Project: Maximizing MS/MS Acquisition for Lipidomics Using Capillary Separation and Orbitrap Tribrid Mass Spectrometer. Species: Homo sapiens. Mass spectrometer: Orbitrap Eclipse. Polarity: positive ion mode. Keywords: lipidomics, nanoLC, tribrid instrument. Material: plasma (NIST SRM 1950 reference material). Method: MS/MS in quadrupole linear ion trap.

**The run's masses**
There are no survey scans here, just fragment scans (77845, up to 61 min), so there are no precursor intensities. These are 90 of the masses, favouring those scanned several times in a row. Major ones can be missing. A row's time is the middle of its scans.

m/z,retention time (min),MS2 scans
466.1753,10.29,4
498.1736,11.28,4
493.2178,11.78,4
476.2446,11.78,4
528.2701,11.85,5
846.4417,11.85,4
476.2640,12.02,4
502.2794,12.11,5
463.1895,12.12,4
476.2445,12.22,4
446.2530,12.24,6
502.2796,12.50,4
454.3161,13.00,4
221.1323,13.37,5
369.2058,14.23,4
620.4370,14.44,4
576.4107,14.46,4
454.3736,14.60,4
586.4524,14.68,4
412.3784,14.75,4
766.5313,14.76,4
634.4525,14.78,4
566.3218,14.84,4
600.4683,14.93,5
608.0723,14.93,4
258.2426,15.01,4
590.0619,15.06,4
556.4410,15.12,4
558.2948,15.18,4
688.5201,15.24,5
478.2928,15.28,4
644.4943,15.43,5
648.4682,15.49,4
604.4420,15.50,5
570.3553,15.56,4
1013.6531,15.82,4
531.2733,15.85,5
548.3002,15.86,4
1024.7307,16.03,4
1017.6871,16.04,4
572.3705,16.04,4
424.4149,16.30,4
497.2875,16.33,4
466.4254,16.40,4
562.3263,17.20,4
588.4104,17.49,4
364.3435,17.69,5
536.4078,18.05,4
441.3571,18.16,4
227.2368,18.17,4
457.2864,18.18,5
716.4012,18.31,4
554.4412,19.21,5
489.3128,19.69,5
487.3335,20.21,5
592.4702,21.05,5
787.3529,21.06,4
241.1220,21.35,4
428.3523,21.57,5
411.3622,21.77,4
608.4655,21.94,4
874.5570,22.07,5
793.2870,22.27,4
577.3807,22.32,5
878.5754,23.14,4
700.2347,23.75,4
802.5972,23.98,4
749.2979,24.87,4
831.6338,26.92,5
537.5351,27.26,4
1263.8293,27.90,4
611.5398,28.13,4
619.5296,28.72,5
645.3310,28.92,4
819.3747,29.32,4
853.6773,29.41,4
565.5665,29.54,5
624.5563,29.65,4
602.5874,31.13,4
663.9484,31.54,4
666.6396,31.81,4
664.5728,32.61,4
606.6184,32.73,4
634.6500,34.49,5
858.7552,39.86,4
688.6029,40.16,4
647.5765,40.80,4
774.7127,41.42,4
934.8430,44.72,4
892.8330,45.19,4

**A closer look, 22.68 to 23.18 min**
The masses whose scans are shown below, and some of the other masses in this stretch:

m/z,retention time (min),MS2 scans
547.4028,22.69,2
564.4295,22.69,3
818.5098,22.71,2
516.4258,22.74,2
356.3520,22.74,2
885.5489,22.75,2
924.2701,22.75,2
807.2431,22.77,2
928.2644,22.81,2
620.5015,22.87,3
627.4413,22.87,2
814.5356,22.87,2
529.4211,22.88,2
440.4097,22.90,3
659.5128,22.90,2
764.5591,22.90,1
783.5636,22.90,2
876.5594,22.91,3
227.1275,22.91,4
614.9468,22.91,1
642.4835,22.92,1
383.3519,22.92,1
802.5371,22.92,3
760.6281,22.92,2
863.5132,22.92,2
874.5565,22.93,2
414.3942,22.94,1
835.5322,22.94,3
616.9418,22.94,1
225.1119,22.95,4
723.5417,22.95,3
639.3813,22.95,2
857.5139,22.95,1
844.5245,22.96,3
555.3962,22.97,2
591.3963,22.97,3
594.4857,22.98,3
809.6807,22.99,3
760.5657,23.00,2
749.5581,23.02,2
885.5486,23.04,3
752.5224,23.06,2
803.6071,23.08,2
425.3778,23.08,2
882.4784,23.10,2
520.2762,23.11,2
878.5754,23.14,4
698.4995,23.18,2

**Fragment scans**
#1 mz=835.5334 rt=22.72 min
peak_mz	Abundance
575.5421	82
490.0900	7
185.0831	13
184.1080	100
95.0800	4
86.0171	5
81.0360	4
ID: Best ion formula, uncertain: C48H76NaO10+. A better scan would help confirm this.

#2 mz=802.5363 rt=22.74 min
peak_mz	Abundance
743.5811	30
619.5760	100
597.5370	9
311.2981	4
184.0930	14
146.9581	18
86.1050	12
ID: C44H78NNaO8P+; most likely C44H78NO8P as [M+Na]+. No structure assigned. Class: Glycerophospholipids. A better scan would help confirm this.

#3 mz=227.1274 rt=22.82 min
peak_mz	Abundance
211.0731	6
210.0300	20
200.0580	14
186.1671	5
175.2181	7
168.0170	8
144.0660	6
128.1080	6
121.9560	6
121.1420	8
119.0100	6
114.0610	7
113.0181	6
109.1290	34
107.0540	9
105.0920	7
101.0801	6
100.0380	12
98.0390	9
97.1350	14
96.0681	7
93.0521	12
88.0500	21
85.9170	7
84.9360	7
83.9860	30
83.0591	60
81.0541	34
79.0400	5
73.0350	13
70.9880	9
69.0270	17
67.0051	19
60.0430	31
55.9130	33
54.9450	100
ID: Best ion formula, uncertain: C12H19O4+. A better scan would help confirm this. Some main peaks are unassigned, so the spectrum may be mixed.

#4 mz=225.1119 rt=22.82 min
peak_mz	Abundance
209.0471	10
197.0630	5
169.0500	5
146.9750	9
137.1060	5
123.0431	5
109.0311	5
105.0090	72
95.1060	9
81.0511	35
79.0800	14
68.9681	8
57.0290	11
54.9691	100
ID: The ion is C12H17O4+. A better scan would help confirm this.

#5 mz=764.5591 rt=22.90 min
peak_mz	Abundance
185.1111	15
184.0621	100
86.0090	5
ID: Best ion formula, uncertain: C44H79NO7P+.

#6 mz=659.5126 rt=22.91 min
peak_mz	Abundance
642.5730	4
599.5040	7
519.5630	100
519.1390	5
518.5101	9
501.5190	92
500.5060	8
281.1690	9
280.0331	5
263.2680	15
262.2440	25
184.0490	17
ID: The ion is C36H72N2O6P+. A better scan would help confirm this.

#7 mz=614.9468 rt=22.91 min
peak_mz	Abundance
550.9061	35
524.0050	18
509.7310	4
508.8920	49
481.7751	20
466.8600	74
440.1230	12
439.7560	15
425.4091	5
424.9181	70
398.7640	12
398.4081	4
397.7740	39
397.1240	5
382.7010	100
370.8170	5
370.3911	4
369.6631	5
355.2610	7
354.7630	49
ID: Reads as inorganic or metal-containing ion.

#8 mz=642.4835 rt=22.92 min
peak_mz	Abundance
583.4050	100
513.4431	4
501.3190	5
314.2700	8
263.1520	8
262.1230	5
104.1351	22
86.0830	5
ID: Best ion formula, uncertain: C34H70NNaO6P+. This ion alone may not settle the call.

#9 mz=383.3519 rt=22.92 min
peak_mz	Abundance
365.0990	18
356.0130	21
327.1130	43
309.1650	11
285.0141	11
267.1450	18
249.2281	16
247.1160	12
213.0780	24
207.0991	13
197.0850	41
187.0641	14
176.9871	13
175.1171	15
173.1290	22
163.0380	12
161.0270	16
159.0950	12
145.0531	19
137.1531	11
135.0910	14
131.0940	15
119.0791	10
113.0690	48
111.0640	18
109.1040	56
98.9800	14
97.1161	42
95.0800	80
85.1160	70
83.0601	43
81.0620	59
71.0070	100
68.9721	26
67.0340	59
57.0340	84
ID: Best ion formula, uncertain: C24H47O3+.

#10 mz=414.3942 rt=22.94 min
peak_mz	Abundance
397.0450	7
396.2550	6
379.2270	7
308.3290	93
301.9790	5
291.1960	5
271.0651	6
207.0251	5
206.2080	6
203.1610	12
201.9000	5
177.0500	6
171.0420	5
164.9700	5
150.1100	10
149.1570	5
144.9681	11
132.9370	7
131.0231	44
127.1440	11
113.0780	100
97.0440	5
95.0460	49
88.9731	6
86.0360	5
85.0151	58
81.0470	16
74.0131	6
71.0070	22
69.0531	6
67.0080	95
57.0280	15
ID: Best ion formula, uncertain: C25H52NO3+. Some main peaks are unassigned, so the spectrum may be mixed.

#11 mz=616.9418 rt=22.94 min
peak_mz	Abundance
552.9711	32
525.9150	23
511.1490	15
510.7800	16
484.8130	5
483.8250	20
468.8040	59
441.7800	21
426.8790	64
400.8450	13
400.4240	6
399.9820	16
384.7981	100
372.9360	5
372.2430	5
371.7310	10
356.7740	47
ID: Reads as inorganic or metal-containing ion.

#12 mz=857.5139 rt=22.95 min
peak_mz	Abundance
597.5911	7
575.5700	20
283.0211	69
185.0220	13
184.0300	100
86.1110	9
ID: Tentatively the lipid PI 34:2 (C43H79O13P, [M+Na]+).

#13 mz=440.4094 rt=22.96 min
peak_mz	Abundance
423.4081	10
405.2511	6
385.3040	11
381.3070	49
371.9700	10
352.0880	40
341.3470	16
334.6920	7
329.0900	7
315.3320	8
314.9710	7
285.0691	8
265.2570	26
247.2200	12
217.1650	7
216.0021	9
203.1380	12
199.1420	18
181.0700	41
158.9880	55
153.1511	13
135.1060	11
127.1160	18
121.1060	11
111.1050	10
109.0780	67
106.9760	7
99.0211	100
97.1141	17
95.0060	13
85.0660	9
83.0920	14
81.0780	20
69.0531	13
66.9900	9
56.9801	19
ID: Best ion formula, uncertain: C27H54NO3+. A better scan would help confirm this. Some main peaks are unassigned, so the spectrum may be mixed.

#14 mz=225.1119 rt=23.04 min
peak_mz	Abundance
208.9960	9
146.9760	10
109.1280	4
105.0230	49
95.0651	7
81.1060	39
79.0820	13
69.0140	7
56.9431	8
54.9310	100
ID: The ion is C12H17O4+. A better scan would help confirm this.

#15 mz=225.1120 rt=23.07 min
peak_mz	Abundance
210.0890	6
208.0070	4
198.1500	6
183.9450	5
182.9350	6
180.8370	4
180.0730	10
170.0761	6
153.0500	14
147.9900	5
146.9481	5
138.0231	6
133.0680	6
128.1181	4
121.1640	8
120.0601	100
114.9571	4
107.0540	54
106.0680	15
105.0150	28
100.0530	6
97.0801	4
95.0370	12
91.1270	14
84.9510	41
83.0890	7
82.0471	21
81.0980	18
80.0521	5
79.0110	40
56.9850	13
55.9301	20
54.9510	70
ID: The ion is C12H17O4+. A better scan would help confirm this. Some main peaks are unassigned, so the spectrum may be mixed.

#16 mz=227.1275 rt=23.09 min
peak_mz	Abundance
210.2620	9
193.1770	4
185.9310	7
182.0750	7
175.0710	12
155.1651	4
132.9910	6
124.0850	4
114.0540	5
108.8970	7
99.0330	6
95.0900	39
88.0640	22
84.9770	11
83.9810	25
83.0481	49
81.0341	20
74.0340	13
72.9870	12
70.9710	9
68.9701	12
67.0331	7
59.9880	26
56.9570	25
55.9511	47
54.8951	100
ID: The ion is C12H19O4+. A better scan would help confirm this. Some main peaks are unassigned, so the spectrum may be mixed.

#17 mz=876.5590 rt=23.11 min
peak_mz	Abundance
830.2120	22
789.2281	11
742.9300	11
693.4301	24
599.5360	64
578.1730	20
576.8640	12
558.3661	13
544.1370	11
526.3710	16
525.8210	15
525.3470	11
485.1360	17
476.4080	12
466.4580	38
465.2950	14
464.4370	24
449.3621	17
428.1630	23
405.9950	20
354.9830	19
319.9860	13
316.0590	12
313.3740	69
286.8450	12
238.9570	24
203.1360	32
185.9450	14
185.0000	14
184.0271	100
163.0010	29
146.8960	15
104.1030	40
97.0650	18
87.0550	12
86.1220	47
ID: Best ion formula, uncertain: C45H83NO13P+. This ion alone may not settle the call.

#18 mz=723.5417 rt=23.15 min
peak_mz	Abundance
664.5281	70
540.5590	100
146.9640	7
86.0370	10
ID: Probably SM 34:2;O2, C39H77N2O6P, as [M+Na]+. A better scan would help confirm this.

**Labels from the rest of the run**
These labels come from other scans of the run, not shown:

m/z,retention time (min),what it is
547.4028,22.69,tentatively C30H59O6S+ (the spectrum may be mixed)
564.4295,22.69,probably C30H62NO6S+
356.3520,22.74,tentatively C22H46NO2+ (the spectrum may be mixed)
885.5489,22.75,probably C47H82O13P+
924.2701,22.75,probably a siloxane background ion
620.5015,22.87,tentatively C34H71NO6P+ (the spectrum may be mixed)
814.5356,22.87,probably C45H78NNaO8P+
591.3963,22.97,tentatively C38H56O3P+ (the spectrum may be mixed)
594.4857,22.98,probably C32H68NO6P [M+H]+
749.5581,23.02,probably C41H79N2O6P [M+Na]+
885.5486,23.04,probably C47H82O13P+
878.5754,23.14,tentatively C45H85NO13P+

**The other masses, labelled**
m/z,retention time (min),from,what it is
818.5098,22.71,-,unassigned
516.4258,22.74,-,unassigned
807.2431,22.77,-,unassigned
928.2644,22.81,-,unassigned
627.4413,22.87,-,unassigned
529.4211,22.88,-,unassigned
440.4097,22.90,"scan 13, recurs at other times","tentatively C27H54NO3+ (the spectrum may be mixed) (perhaps background, or a peak's tail)"
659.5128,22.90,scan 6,probably C36H72N2O6P+
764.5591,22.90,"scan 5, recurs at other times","tentatively C44H79NO7P+ (perhaps background, or a peak's tail)"
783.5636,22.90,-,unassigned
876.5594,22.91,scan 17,tentatively C45H83NO13P+
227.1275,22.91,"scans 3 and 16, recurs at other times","tentatively C12H19O4+ (the spectrum may be mixed) (perhaps background, or a peak's tail)"
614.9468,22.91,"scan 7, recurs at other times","probably an inorganic or metal-containing ion (perhaps background, or a peak's tail)"
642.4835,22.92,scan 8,tentatively C34H70NNaO6P+
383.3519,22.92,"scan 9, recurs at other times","tentatively C24H47O3+ (perhaps background, or a peak's tail)"
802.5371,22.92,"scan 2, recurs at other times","probably C44H78NO8P [M+Na]+ (perhaps background, or a peak's tail)"
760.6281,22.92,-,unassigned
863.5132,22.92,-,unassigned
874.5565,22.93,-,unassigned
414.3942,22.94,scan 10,tentatively C25H52NO3+ (the spectrum may be mixed)
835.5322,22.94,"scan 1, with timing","tentatively C48H76NaO10+, though it may just be [M+H]+ of the molecule that gives 857.5139 (tentatively PI 34:2)"
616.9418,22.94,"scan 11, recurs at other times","probably an inorganic or metal-containing ion (perhaps background, or a peak's tail)"
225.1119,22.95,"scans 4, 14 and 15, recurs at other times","probably C12H17O4+ (perhaps background, or a peak's tail)"
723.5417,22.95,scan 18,"likely SM 34:2;O2, C39H77N2O6P [M+Na]+"
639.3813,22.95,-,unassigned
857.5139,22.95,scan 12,"tentatively PI 34:2, C43H79O13P [M+Na]+"
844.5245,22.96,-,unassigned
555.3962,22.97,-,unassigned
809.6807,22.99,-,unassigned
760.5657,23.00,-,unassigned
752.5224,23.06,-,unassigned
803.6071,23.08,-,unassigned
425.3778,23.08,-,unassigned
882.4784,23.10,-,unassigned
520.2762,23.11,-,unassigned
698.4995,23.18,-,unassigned